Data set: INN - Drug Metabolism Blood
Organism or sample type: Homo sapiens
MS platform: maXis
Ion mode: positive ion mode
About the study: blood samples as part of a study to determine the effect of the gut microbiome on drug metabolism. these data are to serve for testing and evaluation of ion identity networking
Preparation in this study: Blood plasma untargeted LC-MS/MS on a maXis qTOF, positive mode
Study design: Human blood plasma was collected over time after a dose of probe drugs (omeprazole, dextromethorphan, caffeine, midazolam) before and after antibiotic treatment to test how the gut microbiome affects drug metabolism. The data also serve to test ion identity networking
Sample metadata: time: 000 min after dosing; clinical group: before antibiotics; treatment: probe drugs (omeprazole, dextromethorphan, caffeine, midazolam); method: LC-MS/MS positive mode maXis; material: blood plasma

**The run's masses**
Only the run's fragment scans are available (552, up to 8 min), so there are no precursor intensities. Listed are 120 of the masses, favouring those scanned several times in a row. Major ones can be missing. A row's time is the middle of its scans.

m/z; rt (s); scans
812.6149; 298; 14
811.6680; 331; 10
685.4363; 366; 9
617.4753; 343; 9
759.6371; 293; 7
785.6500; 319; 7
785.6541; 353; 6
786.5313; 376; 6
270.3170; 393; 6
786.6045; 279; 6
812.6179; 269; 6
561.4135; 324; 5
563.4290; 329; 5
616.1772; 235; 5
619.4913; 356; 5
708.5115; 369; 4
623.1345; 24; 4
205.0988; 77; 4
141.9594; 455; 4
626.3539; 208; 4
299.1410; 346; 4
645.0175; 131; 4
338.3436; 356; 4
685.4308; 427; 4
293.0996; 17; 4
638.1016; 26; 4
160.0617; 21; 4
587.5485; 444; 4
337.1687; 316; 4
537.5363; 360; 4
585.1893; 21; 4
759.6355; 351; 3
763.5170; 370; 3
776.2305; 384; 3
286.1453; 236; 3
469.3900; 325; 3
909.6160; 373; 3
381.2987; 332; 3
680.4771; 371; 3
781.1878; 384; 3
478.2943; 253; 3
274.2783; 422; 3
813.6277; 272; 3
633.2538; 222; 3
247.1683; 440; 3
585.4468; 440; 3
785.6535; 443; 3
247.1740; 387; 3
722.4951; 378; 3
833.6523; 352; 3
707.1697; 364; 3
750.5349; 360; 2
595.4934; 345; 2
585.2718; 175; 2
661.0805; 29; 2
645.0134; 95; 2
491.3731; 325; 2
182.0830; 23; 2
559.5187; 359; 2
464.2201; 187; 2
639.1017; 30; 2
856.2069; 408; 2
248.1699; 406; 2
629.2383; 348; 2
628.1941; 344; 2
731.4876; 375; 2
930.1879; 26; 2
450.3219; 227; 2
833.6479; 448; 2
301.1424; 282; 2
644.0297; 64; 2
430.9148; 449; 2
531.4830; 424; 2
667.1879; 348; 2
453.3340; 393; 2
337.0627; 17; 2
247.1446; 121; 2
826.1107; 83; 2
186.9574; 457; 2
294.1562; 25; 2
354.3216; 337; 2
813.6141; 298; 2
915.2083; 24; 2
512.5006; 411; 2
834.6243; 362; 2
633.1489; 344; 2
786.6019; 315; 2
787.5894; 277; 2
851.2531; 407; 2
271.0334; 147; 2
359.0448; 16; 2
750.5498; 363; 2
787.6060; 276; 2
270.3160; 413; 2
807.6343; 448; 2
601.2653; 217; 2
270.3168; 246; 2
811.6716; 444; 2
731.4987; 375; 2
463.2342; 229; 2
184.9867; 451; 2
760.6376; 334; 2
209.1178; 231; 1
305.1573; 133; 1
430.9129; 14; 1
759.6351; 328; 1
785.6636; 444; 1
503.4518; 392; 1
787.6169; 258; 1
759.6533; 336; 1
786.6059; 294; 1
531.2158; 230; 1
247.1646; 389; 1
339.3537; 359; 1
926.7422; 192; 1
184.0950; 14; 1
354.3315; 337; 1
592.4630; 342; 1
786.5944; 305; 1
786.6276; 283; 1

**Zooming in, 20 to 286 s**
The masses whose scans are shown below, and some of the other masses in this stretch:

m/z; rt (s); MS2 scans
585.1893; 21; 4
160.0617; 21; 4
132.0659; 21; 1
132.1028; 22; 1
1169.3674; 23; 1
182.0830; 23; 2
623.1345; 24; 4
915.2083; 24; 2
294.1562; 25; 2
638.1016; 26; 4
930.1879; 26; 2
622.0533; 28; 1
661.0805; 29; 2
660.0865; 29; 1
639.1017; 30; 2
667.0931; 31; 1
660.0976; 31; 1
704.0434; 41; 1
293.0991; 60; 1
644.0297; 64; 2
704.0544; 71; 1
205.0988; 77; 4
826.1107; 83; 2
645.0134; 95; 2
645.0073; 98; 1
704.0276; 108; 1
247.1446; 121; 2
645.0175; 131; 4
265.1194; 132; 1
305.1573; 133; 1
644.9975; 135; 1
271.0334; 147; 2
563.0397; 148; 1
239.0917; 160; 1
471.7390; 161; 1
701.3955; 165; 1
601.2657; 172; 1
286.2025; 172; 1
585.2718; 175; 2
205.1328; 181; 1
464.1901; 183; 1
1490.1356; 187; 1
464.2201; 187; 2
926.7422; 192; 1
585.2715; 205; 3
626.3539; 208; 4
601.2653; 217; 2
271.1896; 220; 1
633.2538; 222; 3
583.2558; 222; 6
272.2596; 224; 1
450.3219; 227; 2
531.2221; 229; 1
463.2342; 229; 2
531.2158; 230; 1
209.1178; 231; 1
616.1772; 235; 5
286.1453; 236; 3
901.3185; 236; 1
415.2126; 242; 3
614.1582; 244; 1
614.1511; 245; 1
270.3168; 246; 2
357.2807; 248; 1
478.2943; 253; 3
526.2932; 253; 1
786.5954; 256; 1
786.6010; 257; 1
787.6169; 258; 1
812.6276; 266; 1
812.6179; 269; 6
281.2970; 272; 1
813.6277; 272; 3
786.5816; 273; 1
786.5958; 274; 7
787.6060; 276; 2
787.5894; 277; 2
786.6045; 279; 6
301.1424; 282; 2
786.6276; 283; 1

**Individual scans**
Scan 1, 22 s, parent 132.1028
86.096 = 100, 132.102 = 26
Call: Likely formula C6H13NO2 ([M+H]+, ion C6H14NO2+).
Structure candidates for C6H13NO2 [M+H]+, most likely first:
- Leucine, CC(C)CC(N)C(=O)O, p=0.25
- Isoleucine, CCC(C)C(N)C(=O)O, p=0.06
- something else, p=0.69
Peak formulas, by exact mass:
- 86.096 C5H12N+ (CH2O2 lost)
- 132.102 C6H14NO2+ (precursor)

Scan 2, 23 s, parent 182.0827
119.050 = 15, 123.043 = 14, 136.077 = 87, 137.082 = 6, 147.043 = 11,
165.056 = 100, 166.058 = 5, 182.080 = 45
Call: C9H11NO3, seen as [M+H]+. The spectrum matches Tyrosine, NC(Cc1ccc(O)cc1)C(=O)O (MSI level 2).
Peak formulas, by exact mass:
- 119.050 C8H7O+ (CH5NO2 lost)
- 123.043 C7H7O2+ (C2H5NO lost)
- 136.077 C8H10NO+ (CH2O2 lost)
- 147.043 C9H7O2+ (H2O + NH3 lost)
- 165.056 C9H9O3+ (NH3 lost)
- 182.080 C9H12NO3+ (precursor)

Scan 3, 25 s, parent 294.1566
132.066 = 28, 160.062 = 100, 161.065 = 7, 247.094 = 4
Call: Likely formula C12H23NO7 ([M+H]+, ion C12H24NO7+).
Peak formulas, by exact mass:
- 132.066 C5H10NO3+
- 160.062 C6H10NO4+

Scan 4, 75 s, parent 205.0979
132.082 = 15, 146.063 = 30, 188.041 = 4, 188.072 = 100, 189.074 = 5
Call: [M+H]+ of C11H12N2O2, probably Tryptophan, NC(Cc1c[nH]c2ccccc12)C(=O)O.
Structure candidates for C11H12N2O2 [M+H]+, most likely first:
- Tryptophan, NC(Cc1c[nH]c2ccccc12)C(=O)O, p=0.82
- something else, p=0.18
Peak formulas, by exact mass:
- 132.082 C9H10N+ from *Cc1c[nH]c2ccccc12
- 188.072 C11H10NO2+ (NH3 lost)

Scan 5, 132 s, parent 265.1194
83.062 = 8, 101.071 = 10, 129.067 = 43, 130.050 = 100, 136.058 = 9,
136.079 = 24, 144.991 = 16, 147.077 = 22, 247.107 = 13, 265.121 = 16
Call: [M+H]+ of C13H16N2O4. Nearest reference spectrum Phenylacetylglutamine, C(C(=O)NC(CCC(N)=O)C(=O)O)c1ccccc1; the fit is partial, so an isomer is as likely.
Peak formulas, by exact mass:
- 101.071 C4H9N2O+
- 129.067 C5H9N2O2+
- 130.050 C5H8NO3+
- 147.077 C5H11N2O3+
- 247.107 C13H15N2O3+ (H2O lost)
- 265.121 C13H17N2O4+ (precursor)

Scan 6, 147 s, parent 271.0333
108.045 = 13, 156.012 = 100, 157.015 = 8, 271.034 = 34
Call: C9H10N4O2S2, seen as [M+H]+. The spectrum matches sulfamethizole, Cc1nnc(NS(=O)(=O)c2ccc(N)cc2)s1 (MSI level 2).
Peak formulas, by exact mass:
- 108.045 C6H6NO+
- 156.012 C6H6NO2S+ from *S(=O)(=O)c1ccc(N)cc1
- 271.034 C9H11N4O2S2+ (precursor)

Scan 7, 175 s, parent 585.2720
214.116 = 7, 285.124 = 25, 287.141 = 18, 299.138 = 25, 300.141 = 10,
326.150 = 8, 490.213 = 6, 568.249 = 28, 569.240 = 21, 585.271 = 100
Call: Ion formula probably C33H37N4O6+.
Structure candidates for C33H36N4O6 [M+H]+, most likely first:
- C=Cc1c(O)[nH]c(=Cc2[nH]c(Cc3[nH]c(C=c4[nH]c(O)c(C=C)c4=C)c(C)c3CCC(=O)O)c(CCC(=O)O)c2C)c1=C, p=0.04
- C=CC1=C(C)C(=O)NC1=Cc1[nH]c(Cc2[nH]c(C=C3NC(=O)C(C)=C3C=C)c(C)c2CCC(=O)O)c(CCC(=O)O)c1C, p=0.04
- C=Cc1c(Cc2[nH]c(C=c3[nH]c(O)c(CCC(=O)O)c3=C)c(C)c2C=C)[nH]c(C=c2[nH]c(O)c(CCC(=O)O)c2=C)c1C, p=0.03
- something else, p=0.89
Peak formulas, by exact mass:
- 214.116 C9H16N3O3+
- 285.124 C16H17N2O3+
- 326.150 C18H20N3O3+
- 490.213 C31H28N3O3+
- 568.249 C33H34N3O6+ (NH3 lost)
- 569.240 C32H33N4O6+ (CH4 lost)
- 585.271 C33H37N4O6+ (precursor)

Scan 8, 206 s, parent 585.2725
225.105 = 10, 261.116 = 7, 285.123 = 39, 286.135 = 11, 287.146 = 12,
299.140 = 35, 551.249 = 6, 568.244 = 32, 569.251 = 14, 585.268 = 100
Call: Ion formula probably C33H37N4O6+.
Structure candidates for C33H36N4O6 [M+H]+, most likely first:
- C=CC1=C(C)C(=O)NC1=Cc1[nH]c(Cc2[nH]c(C=C3NC(=O)C(C)=C3C=C)c(C)c2CCC(=O)O)c(CCC(=O)O)c1C, p=0.10
- C=Cc1c(O)[nH]c(=Cc2[nH]c(Cc3[nH]c(C=c4[nH]c(O)c(C=C)c4=C)c(C)c3CCC(=O)O)c(CCC(=O)O)c2C)c1=C, p=0.05
- C=C=c1c(C)c(O)[nH]c1=Cc1[nH]c(Cc2[nH]c(C=c3[nH]c(O)c(C)c3=C=C)c(C)c2CCC(=O)O)c(CCC(=O)O)c1C, p=0.05
- something else, p=0.80
Peak formulas, by exact mass:
- 261.116 C16H13N4+
- 285.123 C16H17N2O3+
- 286.135 C19H16N3+
- 568.244 C33H34N3O6+ (NH3 lost)
- 585.268 C33H37N4O6+ (precursor)

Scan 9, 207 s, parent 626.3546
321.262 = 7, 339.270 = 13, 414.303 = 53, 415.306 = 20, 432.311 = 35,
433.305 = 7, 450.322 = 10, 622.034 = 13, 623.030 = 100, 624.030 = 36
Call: Ion formula probably C32H52NO11+. Much of the strong signal is not assigned to this ion.

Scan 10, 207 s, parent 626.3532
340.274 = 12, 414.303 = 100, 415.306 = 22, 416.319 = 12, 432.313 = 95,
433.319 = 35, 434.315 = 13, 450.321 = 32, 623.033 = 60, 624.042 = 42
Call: Likely formula C32H51NO11 ([M+H]+, ion C32H52NO11+).
Structure candidates for C32H51NO11 [M+H]+, most likely first:
- Glycochenodeoxycholic acid 3-glucuronide, CC(CCC(=O)NCC(=O)O)C1CCC2C3C(O)CC4CC(OC5OC(C(=O)O)C(O)C(O)C5O)CCC4(C)C3CCC12C, p=0.24
- CC(CCC(=O)NCC(=O)O)C1CCC2C3CCC4CC(OC5OC(C(=O)O)C(O)C(O)C5O)CCC4(C)C3CC(O)C12C (in silico), p=0.05
- something else, p=0.71
Peak formulas, by exact mass:
- 414.303 C26H40NO3+
- 416.319 C26H42NO3+
- 432.313 C26H42NO4+
- 450.321 C26H44NO5+

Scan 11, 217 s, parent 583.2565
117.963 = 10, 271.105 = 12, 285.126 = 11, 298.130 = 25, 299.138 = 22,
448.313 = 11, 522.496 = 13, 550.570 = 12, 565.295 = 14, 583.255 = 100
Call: Ion formula probably C33H35N4O6+.
Structure candidates for C33H34N4O6 [M+H]+, most likely first:
- COc1cc(-c2ccc(N3CCCN(c4ccc(-c5cc(OC)c6c(c5)OCCO6)cn4)CC3)nc2)cc2c1OCCO2, p=0.14
- C=CC1=C(C)C(=Cc2[nH]c(C=C3NC(=O)C(CCC(=O)O)=C3C)c(C)c2C=C)N=C1C=C1NC(=O)C(CCC(=O)O)=C1C, p=0.03
- something else, p=0.83
Peak formulas, by exact mass:
- 298.130 C14H20NO6+
- 583.255 C33H35N4O6+ (precursor)

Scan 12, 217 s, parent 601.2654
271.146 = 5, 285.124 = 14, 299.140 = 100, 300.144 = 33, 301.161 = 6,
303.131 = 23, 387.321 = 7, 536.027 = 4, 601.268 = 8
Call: Likely formula C33H36N4O7 ([M+H]+, ion C33H37N4O7+).

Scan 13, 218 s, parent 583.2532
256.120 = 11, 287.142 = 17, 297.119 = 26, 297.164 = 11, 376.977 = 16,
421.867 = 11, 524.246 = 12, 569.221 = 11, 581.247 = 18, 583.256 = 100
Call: Ion formula probably C33H35N4O6+. A better scan would help confirm this.
Structure candidates for C33H34N4O6 [M+H]+, most likely first:
- COc1cc(-c2ccc(N3CCCN(c4ccc(-c5cc(OC)c6c(c5)OCCO6)cn4)CC3)nc2)cc2c1OCCO2, p=0.10
- something else, p=0.90
Peak formulas, by exact mass:
- 297.119 C12H17N4O5+
- 297.164 C23H21+
- 583.256 C33H35N4O6+ (precursor)

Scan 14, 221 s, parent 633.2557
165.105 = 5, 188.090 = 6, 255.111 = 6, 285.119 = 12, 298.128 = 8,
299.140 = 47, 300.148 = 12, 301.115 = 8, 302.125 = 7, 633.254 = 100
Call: Ion formula probably C33H37N4O9+. The call may need more than this one scan.
Peak formulas, by exact mass:
- 300.148 C20H18N3+
- 301.115 C11H17N4O6+
- 302.125 C13H20NO7+
- 633.254 C33H37N4O9+ (precursor)

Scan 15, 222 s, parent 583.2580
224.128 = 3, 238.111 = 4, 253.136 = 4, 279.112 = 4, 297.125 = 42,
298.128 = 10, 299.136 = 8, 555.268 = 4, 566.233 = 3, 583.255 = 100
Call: Ion formula probably C33H35N4O6+.
Peak formulas, by exact mass:
- 224.128 C12H18NO3+
- 253.136 C16H17N2O+
- 566.233 C33H32N3O6+ (NH3 lost)
- 583.255 C33H35N4O6+ (precursor)

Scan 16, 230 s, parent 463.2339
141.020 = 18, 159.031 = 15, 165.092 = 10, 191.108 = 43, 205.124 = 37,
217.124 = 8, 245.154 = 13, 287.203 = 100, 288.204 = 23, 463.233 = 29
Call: Composition C25H35O8+; not identified further.
Peak formulas, by exact mass:
- 141.020 C6H5O4+
- 165.092 C10H13O2+
- 191.108 C12H15O2+
- 205.124 C13H17O2+
- 217.124 C14H17O2+
- 245.154 C16H21O2+
- 287.203 C19H27O2+
- 463.233 C25H35O8+ (precursor)

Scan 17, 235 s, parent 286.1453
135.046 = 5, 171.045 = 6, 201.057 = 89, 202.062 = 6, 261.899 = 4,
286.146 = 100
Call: Composition C17H20NO3+; not identified further.

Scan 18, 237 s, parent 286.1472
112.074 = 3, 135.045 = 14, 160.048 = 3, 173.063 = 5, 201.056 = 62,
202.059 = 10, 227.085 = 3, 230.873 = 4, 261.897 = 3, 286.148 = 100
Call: Candidate ion formulas, none certain: C14H24NO3S+ 0.21. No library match.

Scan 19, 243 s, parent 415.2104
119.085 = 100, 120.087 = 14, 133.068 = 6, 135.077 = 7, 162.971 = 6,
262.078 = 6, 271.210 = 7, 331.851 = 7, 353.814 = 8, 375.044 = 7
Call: Ion formula probably C24H31O6+.
Peak formulas, by exact mass:
- 119.085 C9H11+

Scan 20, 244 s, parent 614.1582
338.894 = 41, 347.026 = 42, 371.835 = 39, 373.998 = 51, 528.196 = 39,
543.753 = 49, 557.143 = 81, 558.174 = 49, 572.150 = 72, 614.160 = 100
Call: Precursor loses C2H2O to 572.150. No formula scored well. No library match.

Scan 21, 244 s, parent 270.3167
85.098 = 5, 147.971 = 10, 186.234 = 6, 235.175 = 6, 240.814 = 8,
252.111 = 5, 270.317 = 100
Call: Composition C18H40N+; not identified further. A better scan would help confirm this.

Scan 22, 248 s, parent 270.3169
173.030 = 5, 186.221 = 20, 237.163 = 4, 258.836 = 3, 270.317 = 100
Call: Composition C18H40N+; not identified further.
Peak formulas, by exact mass:
- 186.221 C12H28N+ (C6H12 lost)
- 270.317 C18H40N+ (precursor)

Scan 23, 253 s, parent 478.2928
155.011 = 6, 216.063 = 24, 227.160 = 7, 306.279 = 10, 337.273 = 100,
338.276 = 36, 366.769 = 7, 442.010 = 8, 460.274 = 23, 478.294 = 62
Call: lysophosphatidylethanolamine; LPE 18:2; C23H44NO7P; [M+H]+.
Peak formulas, by exact mass:
- 216.063 C5H15NO6P+
- 306.279 C20H36NO+
- 337.273 C21H37O3+
- 478.294 C23H45NO7P+ (precursor)

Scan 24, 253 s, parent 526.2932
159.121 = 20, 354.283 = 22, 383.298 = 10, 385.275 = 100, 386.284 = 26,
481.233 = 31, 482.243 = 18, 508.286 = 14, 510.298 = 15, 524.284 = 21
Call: lysophosphatidylethanolamine; LPE 22:6; C27H44NO7P; [M+H]+. Double-bond position and branching are not determined.
Peak formulas, by exact mass:
- 383.298 C26H39O2+
- 385.275 C25H37O3+
- 386.284 C21H41NO3P+
- 481.233 C25H38O7P+ (C2H7N lost)
- 508.286 C27H43NO6P+ (H2O lost)

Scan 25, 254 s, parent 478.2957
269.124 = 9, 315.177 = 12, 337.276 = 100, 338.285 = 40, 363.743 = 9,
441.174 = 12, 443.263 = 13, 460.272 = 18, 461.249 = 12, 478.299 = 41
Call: lysophosphatidylethanolamine; LPE 18:2; C23H44NO7P; [M+H]+.
Peak formulas, by exact mass:
- 337.276 C21H37O3+
- 338.285 C17H41NO3P+

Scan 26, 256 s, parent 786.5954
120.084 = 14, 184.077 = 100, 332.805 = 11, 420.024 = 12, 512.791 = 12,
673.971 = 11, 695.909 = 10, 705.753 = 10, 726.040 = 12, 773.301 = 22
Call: Ion formula probably C44H85NO8P+.

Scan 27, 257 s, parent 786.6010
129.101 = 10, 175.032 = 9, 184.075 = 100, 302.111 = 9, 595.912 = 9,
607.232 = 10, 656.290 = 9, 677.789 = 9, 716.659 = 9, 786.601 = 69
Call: [M+H]+ of PC 36:2, C44H84NO8P (rule-based lipid annotation). Only the total of carbons and double bonds is known.

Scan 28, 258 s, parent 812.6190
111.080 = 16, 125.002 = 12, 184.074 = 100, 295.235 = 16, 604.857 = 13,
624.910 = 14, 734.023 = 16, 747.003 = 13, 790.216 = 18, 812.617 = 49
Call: [M+H]+ of PC 38:3, C46H86NO8P (rule-based lipid annotation). Only the total of carbons and double bonds is known.
Peak formulas, by exact mass:
- 111.080 C7H11O+
- 125.002 C2H6O4P+

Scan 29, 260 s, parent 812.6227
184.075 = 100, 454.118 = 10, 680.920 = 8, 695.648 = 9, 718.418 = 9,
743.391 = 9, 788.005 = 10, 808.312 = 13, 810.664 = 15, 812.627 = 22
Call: Tentatively the lipid PC 38:3 (C46H86NO8P, [M+H]+). A better scan would help confirm this.
Peak formulas, by exact mass:
- 695.648 C44H87O5+

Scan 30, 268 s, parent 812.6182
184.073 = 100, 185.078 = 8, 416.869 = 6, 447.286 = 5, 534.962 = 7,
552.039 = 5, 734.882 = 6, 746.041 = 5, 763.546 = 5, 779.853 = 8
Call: phosphatidylcholine; PC 38:3; C46H86NO8P; [M+H]+.
Peak formulas, by exact mass:
- 184.073 C5H15NO4P+
- 447.286 C23H44O6P+

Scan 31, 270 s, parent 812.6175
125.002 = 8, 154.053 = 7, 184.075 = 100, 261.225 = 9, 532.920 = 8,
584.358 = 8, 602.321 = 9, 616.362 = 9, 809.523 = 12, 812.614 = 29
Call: [M+H]+ of PC 38:3, C46H86NO8P (rule-based lipid annotation).

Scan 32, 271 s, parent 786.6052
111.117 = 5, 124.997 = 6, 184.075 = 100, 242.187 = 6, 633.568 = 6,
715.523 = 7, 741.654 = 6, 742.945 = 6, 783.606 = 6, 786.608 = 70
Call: Lipid: PC 36:2 (C44H84NO8P, [M+H]+).
Peak formulas, by exact mass:
- 111.117 C8H15+
- 715.523 C40H76O8P+ (C4H9N lost)
- 786.608 C44H85NO8P+ (precursor)

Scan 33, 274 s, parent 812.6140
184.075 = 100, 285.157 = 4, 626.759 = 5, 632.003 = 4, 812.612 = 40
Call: Fragments are those of a phosphatidylcholine. Mass fits PC 38:3, C46H86NO8P, as [M+H]+.

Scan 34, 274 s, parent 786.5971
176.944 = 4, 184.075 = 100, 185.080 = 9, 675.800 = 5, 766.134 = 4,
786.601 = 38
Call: Level 3: PC 36:2 | C44H84NO8P | [M+H]+.

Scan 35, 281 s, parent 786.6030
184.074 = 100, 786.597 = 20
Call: PC 36:2, C44H84NO8P, [M+H]+; phosphatidylcholine by its class-specific fragments.

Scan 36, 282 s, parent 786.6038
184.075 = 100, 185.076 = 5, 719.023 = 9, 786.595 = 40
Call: Level 3: PC 36:2 | C44H84NO8P | [M+H]+.

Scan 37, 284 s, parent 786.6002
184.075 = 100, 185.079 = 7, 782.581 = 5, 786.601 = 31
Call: Lipid: PC 36:2 (C44H84NO8P, [M+H]+). Only the total of carbons and double bonds is known.

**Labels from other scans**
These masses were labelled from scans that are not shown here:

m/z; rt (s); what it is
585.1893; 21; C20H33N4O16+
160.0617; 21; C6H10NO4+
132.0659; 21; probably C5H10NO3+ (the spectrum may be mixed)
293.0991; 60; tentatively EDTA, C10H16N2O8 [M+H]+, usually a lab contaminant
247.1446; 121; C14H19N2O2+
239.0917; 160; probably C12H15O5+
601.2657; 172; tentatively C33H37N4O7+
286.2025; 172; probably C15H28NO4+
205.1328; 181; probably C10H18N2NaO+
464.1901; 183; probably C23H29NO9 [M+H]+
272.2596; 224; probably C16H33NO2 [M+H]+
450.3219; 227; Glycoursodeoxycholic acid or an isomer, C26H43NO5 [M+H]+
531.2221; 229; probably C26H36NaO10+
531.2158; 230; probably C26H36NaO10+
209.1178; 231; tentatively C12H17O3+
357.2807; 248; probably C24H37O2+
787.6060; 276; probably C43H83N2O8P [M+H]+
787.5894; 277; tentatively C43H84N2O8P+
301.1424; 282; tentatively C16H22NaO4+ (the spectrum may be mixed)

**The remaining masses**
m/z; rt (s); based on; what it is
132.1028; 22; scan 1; probably C6H13NO2 [M+H]+
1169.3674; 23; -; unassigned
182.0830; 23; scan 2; putatively Tyrosine, C9H11NO3 [M+H]+
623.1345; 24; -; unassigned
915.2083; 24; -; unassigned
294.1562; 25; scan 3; probably C12H23NO7 [M+H]+
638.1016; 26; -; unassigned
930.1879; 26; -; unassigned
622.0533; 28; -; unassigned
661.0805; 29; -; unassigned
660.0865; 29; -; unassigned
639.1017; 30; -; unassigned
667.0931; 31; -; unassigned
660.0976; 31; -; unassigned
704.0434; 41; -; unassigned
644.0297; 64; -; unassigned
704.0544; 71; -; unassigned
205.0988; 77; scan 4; likely Tryptophan, C11H12N2O2 [M+H]+
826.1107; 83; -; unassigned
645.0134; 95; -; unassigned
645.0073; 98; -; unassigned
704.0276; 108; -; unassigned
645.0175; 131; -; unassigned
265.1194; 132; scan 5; tentatively Phenylacetylglutamine or an isomer, C13H16N2O4 [M+H]+
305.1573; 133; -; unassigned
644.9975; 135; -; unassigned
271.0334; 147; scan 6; putatively sulfamethizole, C9H10N4O2S2 [M+H]+, often an added standard
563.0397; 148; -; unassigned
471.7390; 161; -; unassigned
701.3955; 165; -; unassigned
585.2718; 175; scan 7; tentatively C33H37N4O6+
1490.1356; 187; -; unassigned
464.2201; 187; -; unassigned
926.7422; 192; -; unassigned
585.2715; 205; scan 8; tentatively C33H37N4O6+
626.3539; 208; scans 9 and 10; probably C32H51NO11 [M+H]+
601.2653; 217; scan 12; probably C33H36N4O7 [M+H]+
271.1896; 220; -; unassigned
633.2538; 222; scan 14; tentatively C33H37N4O9+
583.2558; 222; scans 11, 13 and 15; tentatively C33H35N4O6+
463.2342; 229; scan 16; C25H35O8+
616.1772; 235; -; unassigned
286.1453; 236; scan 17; probably C17H20NO3+
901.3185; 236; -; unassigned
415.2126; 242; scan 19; tentatively C24H31O6+
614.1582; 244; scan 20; unassigned
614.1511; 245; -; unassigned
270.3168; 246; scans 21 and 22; probably C18H40N+
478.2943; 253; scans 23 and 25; LPE 18:2, C23H44NO7P [M+H]+
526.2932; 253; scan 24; LPE 22:6, C27H44NO7P [M+H]+
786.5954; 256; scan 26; tentatively C44H85NO8P+
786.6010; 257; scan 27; PC 36:2, C44H84NO8P [M+H]+
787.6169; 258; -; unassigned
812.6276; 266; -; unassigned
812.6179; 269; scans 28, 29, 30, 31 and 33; PC 38:3, C46H86NO8P [M+H]+
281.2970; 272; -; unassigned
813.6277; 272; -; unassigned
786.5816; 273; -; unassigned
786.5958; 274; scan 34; PC 36:2, C44H84NO8P [M+H]+
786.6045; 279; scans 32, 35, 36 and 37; PC 36:2, C44H84NO8P [M+H]+
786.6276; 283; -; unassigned